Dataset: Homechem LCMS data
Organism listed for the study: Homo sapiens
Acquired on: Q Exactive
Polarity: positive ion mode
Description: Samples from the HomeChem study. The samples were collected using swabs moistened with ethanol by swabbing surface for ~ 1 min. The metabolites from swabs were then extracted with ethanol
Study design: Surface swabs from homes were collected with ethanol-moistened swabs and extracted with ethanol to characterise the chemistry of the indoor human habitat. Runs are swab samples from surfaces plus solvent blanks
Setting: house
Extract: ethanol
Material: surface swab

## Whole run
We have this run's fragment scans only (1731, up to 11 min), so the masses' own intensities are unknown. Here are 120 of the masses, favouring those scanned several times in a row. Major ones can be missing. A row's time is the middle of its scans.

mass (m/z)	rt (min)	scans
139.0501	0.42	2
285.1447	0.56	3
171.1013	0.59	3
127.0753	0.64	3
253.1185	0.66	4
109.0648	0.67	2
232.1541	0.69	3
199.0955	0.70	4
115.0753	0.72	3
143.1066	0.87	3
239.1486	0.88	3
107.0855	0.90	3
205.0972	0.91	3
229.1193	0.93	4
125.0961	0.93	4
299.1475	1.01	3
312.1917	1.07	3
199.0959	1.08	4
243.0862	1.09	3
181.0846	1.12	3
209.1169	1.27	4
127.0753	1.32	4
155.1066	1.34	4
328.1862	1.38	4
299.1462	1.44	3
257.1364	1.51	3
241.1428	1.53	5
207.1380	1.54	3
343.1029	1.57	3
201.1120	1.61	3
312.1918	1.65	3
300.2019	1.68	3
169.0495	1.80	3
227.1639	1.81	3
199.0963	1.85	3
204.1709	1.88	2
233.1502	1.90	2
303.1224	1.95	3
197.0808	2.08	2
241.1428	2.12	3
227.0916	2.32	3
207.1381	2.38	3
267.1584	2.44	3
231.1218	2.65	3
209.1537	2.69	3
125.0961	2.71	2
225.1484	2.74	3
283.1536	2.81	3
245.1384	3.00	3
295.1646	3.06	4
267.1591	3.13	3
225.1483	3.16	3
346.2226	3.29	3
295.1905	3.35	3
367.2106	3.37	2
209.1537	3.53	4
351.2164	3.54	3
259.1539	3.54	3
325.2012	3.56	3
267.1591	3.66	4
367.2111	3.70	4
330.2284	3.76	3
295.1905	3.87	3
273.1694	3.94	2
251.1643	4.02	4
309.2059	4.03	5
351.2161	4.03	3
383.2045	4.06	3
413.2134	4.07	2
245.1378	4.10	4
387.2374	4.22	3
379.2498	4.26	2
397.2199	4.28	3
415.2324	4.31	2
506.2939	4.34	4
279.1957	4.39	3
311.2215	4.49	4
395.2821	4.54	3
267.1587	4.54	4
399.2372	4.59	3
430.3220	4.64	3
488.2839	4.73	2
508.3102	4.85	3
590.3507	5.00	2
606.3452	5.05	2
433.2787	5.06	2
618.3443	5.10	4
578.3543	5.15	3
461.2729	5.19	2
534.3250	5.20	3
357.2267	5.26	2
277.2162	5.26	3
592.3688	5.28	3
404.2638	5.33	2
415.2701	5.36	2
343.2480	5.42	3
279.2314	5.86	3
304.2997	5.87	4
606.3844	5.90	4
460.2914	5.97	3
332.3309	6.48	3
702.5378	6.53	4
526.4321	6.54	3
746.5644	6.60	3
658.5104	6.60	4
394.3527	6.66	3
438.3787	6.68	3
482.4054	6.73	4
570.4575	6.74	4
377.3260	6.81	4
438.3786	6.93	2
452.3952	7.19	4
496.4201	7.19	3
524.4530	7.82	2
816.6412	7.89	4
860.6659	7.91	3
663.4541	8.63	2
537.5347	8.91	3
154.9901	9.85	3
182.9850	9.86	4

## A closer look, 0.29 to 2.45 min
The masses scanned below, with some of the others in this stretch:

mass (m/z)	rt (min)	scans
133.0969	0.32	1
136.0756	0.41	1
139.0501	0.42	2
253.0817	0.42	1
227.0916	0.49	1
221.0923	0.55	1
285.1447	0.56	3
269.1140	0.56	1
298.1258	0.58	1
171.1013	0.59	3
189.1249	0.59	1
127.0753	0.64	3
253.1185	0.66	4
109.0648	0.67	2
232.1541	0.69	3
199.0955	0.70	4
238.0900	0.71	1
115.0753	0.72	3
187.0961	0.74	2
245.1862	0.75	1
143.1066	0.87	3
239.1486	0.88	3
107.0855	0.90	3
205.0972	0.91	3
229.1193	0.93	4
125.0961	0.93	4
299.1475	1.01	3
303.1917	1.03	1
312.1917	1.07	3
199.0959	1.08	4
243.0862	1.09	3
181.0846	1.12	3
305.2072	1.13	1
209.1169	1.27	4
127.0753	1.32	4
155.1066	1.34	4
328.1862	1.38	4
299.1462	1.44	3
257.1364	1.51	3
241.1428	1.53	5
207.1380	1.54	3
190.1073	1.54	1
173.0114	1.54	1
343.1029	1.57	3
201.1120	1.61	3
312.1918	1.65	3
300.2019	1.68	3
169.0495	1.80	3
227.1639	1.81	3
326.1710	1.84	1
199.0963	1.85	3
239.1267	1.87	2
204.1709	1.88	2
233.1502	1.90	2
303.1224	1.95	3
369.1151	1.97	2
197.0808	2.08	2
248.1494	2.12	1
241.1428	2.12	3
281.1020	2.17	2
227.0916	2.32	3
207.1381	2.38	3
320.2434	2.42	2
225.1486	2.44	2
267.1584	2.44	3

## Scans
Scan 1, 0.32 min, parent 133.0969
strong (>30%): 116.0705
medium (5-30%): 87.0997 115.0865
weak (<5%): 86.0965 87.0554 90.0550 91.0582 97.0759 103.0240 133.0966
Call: Ion C5H13N2O2+, likely [M+H]+ of C5H12N2O2; structure open. Estimated probability 0.96.
Peak assignments: 133.0966 precursor | 116.0705 C5H10NO2+ loss of NH3 | 115.0865 C5H11N2O+ loss of H2O
Possible structures for C5H12N2O2 [M+H]+ (probability): Ornithine, NCCCC(N)C(=O)O, p=0.49 | other, p=0.51

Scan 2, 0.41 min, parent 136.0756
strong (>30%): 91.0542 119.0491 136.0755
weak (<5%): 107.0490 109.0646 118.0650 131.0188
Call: Composition C8H10NO+; not identified further. Possibly formed in the source. Estimated probability 1.00.
Peak assignments: 136.0755 precursor | 119.0491 C8H7O+ loss of NH3 | 118.0650 C8H8N+ loss of H2O | 91.0542 C7H7+ loss of CH3NO

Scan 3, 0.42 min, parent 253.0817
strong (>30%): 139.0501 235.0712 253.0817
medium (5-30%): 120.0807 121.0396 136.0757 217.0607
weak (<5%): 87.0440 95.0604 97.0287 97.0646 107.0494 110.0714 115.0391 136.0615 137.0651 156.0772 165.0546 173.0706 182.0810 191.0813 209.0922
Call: Ion C11H13N2O5+, likely [M+H]+ of C11H12N2O5; structure open. Estimated probability 0.95. Likely class: Pyridines and derivatives.
Peak assignments: 253.0817 precursor | 235.0712 C11H11N2O4+ loss of H2O | 217.0607 C11H9N2O3+ loss of 2 H2O | 139.0501 C6H7N2O2+ | 136.0757 C8H10NO+ | 121.0396 C6H5N2O+ | 120.0807 C8H10N+
Possible structures for C11H12N2O5 [M+H]+ (probability): O=C(O)CCCC(=O)Nc1ncccc1C(=O)O (in silico), p=0.15 | other, p=0.85

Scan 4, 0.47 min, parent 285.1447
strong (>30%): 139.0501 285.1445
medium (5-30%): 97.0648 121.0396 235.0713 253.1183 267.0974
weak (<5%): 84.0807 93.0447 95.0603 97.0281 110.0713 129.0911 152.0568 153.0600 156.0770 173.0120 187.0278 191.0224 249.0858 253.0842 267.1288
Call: Best ion formula, uncertain: C13H21N2O5+. A better scan would help confirm this. Estimated probability 0.88.
Peak assignments: 285.1445 precursor | 253.1183 C12H17N2O4+ loss of CH4O | 139.0501 C6H7N2O2+ | 129.0911 C7H13O2+ | 121.0396 C6H5N2O+ | 97.0648 C6H9O+

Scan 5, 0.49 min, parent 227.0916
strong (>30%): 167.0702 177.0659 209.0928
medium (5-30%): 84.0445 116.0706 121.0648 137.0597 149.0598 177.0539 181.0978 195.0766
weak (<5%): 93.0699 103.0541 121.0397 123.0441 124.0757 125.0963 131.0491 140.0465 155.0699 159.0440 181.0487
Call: Ion C11H15O5+, likely [M+H]+ of C11H14O5; structure open. Estimated probability 0.79.
Peak assignments: 177.0539 C10H9O3+ | 167.0702 C9H11O3+ loss of C2H4O2 | 159.0440 C10H7O2+ | 149.0598 C9H9O2+ loss of C2H6O3 | 137.0597 C8H9O2+ loss of C3H6O3 | 131.0491 C9H7O+ | 121.0648 C8H9O+

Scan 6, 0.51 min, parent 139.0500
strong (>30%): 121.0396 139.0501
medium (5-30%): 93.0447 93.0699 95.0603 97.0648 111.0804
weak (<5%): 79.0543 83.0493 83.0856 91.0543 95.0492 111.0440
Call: Composition C6H7N2O2+; not identified further. Estimated probability 1.00.
Peak assignments: 139.0501 precursor | 121.0396 C6H5N2O+ loss of H2O | 95.0603 C5H7N2+ loss of CO2 | 93.0447 C5H5N2+ loss of CH2O2

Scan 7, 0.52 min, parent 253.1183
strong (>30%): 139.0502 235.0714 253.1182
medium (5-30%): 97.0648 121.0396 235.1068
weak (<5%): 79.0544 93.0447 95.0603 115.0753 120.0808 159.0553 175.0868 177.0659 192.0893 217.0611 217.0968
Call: Composition C12H17N2O4+; not identified further. Estimated probability 0.96.
Peak assignments: 253.1182 precursor | 235.1068 C12H15N2O3+ loss of H2O | 177.0659 C9H9N2O2+ loss of C3H8O2 | 139.0502 C6H7N2O2+ | 121.0396 C6H5N2O+ | 120.0808 C8H10N+ | 97.0648 C6H9O+

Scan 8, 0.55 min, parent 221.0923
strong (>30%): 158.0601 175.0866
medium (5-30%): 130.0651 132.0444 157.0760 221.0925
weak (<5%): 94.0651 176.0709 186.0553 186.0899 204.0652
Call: Tentatively Oxindolylalanine, NC(CC1C(=O)Nc2ccccc21)C(=O)O (C11H12N2O3, [M+H]+). Estimated probability 0.64. Likely class: Indoles and derivatives.
Peak assignments: 221.0925 precursor | 175.0866 C10H11N2O+ loss of CH2O2 | 158.0601 C10H8NO+ loss of CH5NO2 | 157.0760 C10H9N2+ loss of CH2O2 + H2O | 132.0444 C8H6NO+ loss of C3H7NO2 | 130.0651 C9H8N+ loss of C2H5NO3
Possible structures for C11H12N2O3 [M+H]+ (probability): Oxindolylalanine, NC(CC1C(=O)Nc2ccccc21)C(=O)O, p=0.64 | O=C(O)C1CC2c3ccccc3NOC2N1, p=0.04 | 2-(3-amino-2-oxo-3,4-dihydro-1H-quinolin-4-yl)acetic acid, NC1C(=O)Nc2ccccc2C1CC(=O)O, p=0.04 | O=C(O)C1CC2(O)c3ccccc3NC2N1, p=0.03 | other, p=0.25

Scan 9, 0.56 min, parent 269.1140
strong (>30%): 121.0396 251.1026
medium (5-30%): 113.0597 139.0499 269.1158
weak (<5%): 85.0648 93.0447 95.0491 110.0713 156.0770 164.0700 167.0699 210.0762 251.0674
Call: Precursor loses H2O to 251.1026. Candidate ion formulas, none certain: C12H17N2O5+, score 0.81. Top candidate: [M+H]+ of C12H16N2O5. Assuming C12H17N2O5+: peaks explained: 251.1026 C12H15N2O4+, 139.0499 C6H7N2O2+, 121.0396 C6H5N2O+, 113.0597 C6H9O2+.

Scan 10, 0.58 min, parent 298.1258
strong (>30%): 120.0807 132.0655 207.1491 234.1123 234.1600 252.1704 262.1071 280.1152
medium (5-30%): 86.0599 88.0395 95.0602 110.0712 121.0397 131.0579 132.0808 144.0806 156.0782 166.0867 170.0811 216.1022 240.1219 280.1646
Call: Composition C12H21NNaO6+; not identified further. Another ion of the same compound would help confirm this.

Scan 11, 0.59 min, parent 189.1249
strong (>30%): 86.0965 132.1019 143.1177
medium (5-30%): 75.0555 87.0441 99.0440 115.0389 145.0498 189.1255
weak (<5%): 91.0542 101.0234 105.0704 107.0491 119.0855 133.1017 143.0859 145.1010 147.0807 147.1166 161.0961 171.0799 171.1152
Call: Fragments with one fitting formula: 143.1177 C7H15N2O+, 132.1019 C6H14NO2+, 115.0389 C5H7O3+, 99.0440 C5H7O2+, 87.0441 C4H7O2+, 86.0965 C5H12N+, 75.0555 C2H7N2O+. Possible markers: 86.0965 (leucine or isoleucine immonium).

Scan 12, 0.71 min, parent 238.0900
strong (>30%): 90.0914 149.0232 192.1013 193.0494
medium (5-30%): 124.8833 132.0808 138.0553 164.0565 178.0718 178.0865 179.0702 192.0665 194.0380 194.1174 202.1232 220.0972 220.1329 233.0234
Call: Tentatively Formylkynurenine, NC(CC(=O)c1ccccc1NC=O)C(=O)O (C11H12N2O4, [M+H]+). The selected precursor is its M+1 isotope peak. Estimated probability 0.50.

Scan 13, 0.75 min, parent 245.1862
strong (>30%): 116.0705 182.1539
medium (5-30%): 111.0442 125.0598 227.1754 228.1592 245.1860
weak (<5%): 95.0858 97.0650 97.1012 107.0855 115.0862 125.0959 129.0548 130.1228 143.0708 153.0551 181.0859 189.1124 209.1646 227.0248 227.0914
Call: Best ion formula, uncertain: C12H25N2O3+. Another ion of the same compound would help confirm this. Estimated probability 0.66.
Peak assignments: 245.1860 precursor | 228.1592 C12H22NO3+ loss of NH3 | 227.1754 C12H23N2O2+ loss of H2O | 182.1539 C11H20NO+ loss of CH5NO2 | 125.0598 C7H9O2+ | 116.0705 C5H10NO2+ | 115.0862 C5H11N2O+ | 111.0442 C6H7O2+ | 97.1012 C7H13+

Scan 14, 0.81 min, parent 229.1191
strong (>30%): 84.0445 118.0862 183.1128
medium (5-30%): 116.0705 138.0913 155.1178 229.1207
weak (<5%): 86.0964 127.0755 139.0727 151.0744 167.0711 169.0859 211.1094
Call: Tentative: Pyroglutamylvaline (C10H16N2O4, [M+H]+), CC(C)C(NC(=O)C1CCC(=O)N1)C(=O)O, or a close isomer. Compound class: Organic acids and derivatives / Carboxylic acids and derivatives.
Peak assignments: 229.1207 precursor | 183.1128 C9H15N2O2+ loss of CH2O2 | 155.1178 C8H15N2O+ loss of C2H2O3 | 138.0913 C8H12NO+ loss of C2H5NO3 | 118.0862 C5H12NO2+ | 116.0705 C5H10NO2+ | 86.0964 C5H12N+ | 84.0445 C4H6NO+

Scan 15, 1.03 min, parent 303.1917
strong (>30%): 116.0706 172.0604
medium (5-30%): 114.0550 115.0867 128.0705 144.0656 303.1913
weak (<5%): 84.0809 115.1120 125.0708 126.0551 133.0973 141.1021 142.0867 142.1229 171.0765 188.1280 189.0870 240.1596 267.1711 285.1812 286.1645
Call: Ion C14H27N2O5+, likely [M+H]+ of C14H26N2O5; structure open. Estimated probability 0.97. Likely class: Carboxylic acids and derivatives.
Peak assignments: 303.1913 precursor | 189.0870 C7H13N2O4+ | 172.0604 C7H10NO4+ | 144.0656 C6H10NO3+ | 128.0705 C6H10NO2+ | 116.0706 C5H10NO2+ | 115.0867 C5H11N2O+ | 114.0550 C5H8NO2+

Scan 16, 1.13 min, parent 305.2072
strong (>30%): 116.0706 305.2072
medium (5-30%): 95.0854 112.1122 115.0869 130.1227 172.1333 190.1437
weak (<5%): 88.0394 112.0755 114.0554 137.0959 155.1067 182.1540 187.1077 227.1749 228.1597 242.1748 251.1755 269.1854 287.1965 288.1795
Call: Ion C14H29N2O5+, likely [M+H]+ of C14H28N2O5; structure open. Estimated probability 0.97. Likely class: Carboxylic acids and derivatives.
Peak assignments: 305.2072 precursor | 287.1965 C14H27N2O4+ loss of H2O | 190.1437 C9H20NO3+ | 172.1333 C9H18NO2+ | 130.1227 C7H16NO+ | 116.0706 C5H10NO2+ | 115.0869 C5H11N2O+ | 112.1122 C7H14N+ | 95.0854 C7H11+ | 88.0394 C3H6NO2+

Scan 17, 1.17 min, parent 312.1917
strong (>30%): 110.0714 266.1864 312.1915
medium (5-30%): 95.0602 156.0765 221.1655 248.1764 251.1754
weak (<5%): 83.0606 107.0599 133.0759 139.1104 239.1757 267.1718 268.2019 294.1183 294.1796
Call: Ion C15H26N3O4+, likely [M+H]+ of C15H25N3O4; structure open. Estimated probability 0.95. Likely class: Carboxylic acids and derivatives.
Peak assignments: 312.1915 precursor | 266.1864 C14H24N3O2+ loss of CH2O2 | 251.1754 C14H23N2O2+ loss of CH3NO2 | 248.1764 C14H22N3O+ loss of CH2O2 + H2O | 221.1655 C13H21N2O+ loss of C2H5NO3 | 156.0765 C6H10N3O2+ | 110.0714 C5H8N3+ | 95.0602 C5H7N2+
Possible structures for C15H25N3O4 [M+H]+ (probability): O=C(CCCCCCCCO)NC(Cc1cnc[nH]1)C(=O)O (in silico), p=0.09 | CCCCCC1OC(O)CC1n1cnc(CC(N)C(=O)O)c1, p=0.09 | CC(O)CCCCCCC(=O)NC(Cc1cnc[nH]1)C(=O)O (in silico), p=0.03 | other, p=0.79

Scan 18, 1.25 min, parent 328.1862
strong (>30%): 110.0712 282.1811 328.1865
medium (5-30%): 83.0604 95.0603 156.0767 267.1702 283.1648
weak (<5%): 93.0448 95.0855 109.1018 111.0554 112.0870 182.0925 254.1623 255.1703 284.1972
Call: Ion C15H26N3O5+, likely [M+H]+ of C15H25N3O5; structure open. Estimated probability 0.86. Likely class: Carboxylic acids and derivatives.
Peak assignments: 328.1865 precursor | 284.1972 C14H26N3O3+ loss of CO2 | 283.1648 C14H23N2O4+ loss of CH3NO | 282.1811 C14H24N3O3+ loss of CH2O2 | 267.1702 C14H23N2O3+ loss of CH3NO2 | 156.0767 C6H10N3O2+ | 112.0870 C5H10N3+ | 110.0712 C5H8N3+ | 95.0603 C5H7N2+ | 83.0604 C4H7N2+
Possible structures for C15H25N3O5 [M+H]+ (probability): O=C(CCCCCCC(O)CO)NC(Cc1cnc[nH]1)C(=O)O (in silico), p=0.11 | other, p=0.89

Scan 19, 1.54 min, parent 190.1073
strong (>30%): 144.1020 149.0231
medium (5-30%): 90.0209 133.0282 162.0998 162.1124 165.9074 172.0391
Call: Composition C8H16NO4+; not identified further. Estimated probability 1.00. Likely class: Carboxylic acids and derivatives.
Peak assignments: 162.1124 C7H16NO3+ loss of CO | 144.1020 C7H14NO2+ loss of CH2O2

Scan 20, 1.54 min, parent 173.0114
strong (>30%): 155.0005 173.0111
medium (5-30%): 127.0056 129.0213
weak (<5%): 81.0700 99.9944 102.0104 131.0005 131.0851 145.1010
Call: Ion C6H6ClN2O2+, likely [M+H]+ of C6H5ClN2O2; structure open. Estimated probability 0.98.
Peak assignments: 173.0111 precursor | 155.0005 C6H4ClN2O+ loss of H2O | 129.0213 C5H6ClN2+ loss of CO2 | 127.0056 C5H4ClN2+ loss of CH2O2 | 102.0104 C4H5ClN+ loss of C2HNO2
Possible structures for C6H5ClN2O2 [M+H]+ (probability): O=C(O)C=Cc1nc[nH]c1Cl (in silico), p=0.10 | other, p=0.90

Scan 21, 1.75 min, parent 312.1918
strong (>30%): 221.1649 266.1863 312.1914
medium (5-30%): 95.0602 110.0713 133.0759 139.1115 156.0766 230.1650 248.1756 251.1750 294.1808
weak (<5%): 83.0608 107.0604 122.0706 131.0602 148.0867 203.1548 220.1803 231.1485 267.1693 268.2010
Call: Ion C15H26N3O4+, likely [M+H]+ of C15H25N3O4; structure open. Estimated probability 0.87. Likely class: Carboxylic acids and derivatives.
Peak assignments: 312.1914 precursor | 294.1808 C15H24N3O3+ loss of H2O | 267.1693 C14H23N2O3+ loss of CH3NO | 266.1863 C14H24N3O2+ loss of CH2O2 | 251.1750 C14H23N2O2+ loss of CH3NO2 | 248.1756 C14H22N3O+ loss of CH2O2 + H2O | 231.1485 C14H19N2O+ | 230.1650 C14H20N3+ | 221.1649 C13H21N2O+ loss of C2H5NO3 | 220.1803 C13H22N3+ loss of C2H4O4 | 156.0766 C6H10N3O2+ | 139.1115 C9H15O+ | 133.0759 C8H9N2+ | 131.0602 C8H7N2+ | 110.0713 C5H8N3+ | 107.0604 C6H7N2+ | 95.0602 C5H7N2+ | 83.0608 C4H7N2+
Possible structures for C15H25N3O4 [M+H]+ (probability): CCCCCC1OC(O)CC1n1cnc(CC(N)C(=O)O)c1, p=0.29 | O=C(CCCCCCCCO)NC(Cc1cnc[nH]1)C(=O)O (in silico), p=0.04 | other, p=0.67

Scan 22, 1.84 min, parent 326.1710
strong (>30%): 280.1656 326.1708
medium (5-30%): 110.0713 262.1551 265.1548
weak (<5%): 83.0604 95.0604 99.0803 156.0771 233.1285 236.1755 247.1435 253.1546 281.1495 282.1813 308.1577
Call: Ion C15H24N3O5+, likely [M+H]+ of C15H23N3O5; structure open. Estimated probability 0.81. Likely class: Carboxylic acids and derivatives.
Peak assignments: 326.1708 precursor | 280.1656 C14H22N3O3+ loss of CH2O2 | 265.1548 C14H21N2O3+ loss of CH3NO2 | 262.1551 C14H20N3O2+ loss of CH2O2 + H2O | 253.1546 C13H21N2O3+ loss of C2H3NO2 | 110.0713 C5H8N3+
Possible structures for C15H23N3O5 [M+H]+ (probability): O=C(O)CCCCCCCC(=O)NC(Cc1cnc[nH]1)C(=O)O (in silico), p=0.20 | other, p=0.80

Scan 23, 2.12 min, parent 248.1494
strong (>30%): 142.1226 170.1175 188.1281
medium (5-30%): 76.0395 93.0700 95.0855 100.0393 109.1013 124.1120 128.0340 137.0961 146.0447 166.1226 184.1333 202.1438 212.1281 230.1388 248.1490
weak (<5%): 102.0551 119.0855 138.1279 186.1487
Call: Ion C11H22NO5+, likely [M+H]+ of C11H21NO5; structure open. Estimated probability 0.99. Likely class: Carboxylic acids and derivatives.
Peak assignments: 248.1490 precursor | 230.1388 C11H20NO4+ loss of H2O | 212.1281 C11H18NO3+ loss of 2 H2O | 202.1438 C10H20NO3+ loss of CH2O2 | 188.1281 C9H18NO3+ loss of C2H4O2 | 184.1333 C10H18NO2+ loss of CH2O2 + H2O | 170.1175 C9H16NO2+ loss of C2H6O3 | 166.1226 C10H16NO+ | 146.0447 C5H8NO4+ | 142.1226 C8H16NO+ | 137.0961 C9H13O+ | 128.0340 C5H6NO3+ | 124.1120 C8H14N+ | 109.1013 C8H13+ | 100.0393 C4H6NO2+ | 95.0855 C7H11+ | 93.0700 C7H9+ | 76.0395 C2H6NO2+
Possible structures for C11H21NO5 [M+H]+ (probability): CCCCCC(O)C(CC(=O)O)NCC(=O)O (in silico), p=0.12 | CCCCC(O)CC(CC(=O)O)NCC(=O)O (in silico), p=0.03 | other, p=0.85

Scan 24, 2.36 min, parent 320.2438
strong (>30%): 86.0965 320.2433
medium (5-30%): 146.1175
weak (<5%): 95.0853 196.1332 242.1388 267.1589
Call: Fragments with one fitting formula: 146.1175 C7H16NO2+, 86.0965 C5H12N+. Possible markers: 86.0965 (leucine or isoleucine immonium). Candidate ion formulas, none certain: C16H34NO5+, score 0.48.

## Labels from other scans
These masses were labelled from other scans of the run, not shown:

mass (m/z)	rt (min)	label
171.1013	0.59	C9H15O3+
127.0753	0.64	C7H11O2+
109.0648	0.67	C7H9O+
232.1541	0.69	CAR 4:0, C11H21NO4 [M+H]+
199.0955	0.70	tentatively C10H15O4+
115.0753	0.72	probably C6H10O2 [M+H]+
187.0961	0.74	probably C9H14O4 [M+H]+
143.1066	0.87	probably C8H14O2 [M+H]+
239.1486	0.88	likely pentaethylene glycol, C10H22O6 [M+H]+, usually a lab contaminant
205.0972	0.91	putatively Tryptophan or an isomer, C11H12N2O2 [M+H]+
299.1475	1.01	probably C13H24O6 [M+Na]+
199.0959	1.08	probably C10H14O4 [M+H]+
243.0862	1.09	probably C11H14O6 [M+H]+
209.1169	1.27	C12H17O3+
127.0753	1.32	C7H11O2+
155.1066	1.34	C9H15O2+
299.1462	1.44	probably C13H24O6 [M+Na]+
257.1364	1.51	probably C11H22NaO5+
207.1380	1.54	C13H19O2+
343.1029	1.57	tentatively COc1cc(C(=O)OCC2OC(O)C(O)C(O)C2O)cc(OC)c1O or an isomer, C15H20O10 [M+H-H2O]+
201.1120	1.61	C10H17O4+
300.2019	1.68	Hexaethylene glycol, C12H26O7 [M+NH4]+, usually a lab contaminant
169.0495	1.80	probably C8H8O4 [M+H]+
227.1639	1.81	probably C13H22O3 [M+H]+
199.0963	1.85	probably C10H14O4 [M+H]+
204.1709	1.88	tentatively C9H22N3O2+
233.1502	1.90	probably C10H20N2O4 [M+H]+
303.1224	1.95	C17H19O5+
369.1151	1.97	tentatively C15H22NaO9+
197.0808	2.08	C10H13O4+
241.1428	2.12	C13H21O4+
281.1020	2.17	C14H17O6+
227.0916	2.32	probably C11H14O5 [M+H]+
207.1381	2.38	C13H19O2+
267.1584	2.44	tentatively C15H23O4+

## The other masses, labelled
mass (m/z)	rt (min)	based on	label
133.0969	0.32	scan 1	probably C5H12N2O2 [M+H]+
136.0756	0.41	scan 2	C8H10NO+
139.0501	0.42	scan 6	C6H7N2O2+
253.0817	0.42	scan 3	probably C11H12N2O5 [M+H]+
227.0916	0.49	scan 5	probably C11H14O5 [M+H]+
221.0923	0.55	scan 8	tentatively Oxindolylalanine, C11H12N2O3 [M+H]+
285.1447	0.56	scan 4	tentatively C13H21N2O5+
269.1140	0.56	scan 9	unknown
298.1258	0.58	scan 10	probably C12H21NNaO6+
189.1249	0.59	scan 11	unknown
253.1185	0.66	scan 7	C12H17N2O4+
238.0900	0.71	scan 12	perhaps an isotope peak of C11H13N2O4+
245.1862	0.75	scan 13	tentatively C12H25N2O3+
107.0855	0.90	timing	probably [M+H-2H2O]+ of the molecule that gives 143.1066 (C8H14O2)
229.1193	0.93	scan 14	tentatively Pyroglutamylvaline or an isomer, C10H16N2O4 [M+H]+
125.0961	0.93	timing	probably [M+H-H2O]+ of the molecule that gives 143.1066 (C8H14O2)
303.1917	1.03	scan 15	probably C14H26N2O5 [M+H]+
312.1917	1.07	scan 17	probably C15H25N3O4 [M+H]+
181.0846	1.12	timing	probably [M+H-H2O]+ of the molecule that gives 199.0959 (C10H14O4)
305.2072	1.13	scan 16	probably C14H28N2O5 [M+H]+
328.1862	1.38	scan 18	probably C15H25N3O5 [M+H]+
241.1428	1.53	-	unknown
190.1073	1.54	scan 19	C8H16NO4+
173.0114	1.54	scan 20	probably C6H5ClN2O2 [M+H]+
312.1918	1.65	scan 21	probably C15H25N3O4 [M+H]+
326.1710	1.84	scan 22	probably C15H23N3O5 [M+H]+
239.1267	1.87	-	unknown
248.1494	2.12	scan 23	probably C11H21NO5 [M+H]+
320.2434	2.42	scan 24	unknown
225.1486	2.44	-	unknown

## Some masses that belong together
- At 0.87 min, 3 masses probably come from one molecule, C8H14O2: 143.1066 [M+H]+, 125.0961 [M+H-H2O]+ and 107.0855 [M+H-2H2O]+.
- At 1.08 min, 2 masses probably come from one molecule, C10H14O4: 199.0959 [M+H]+ and 181.0846 [M+H-H2O]+.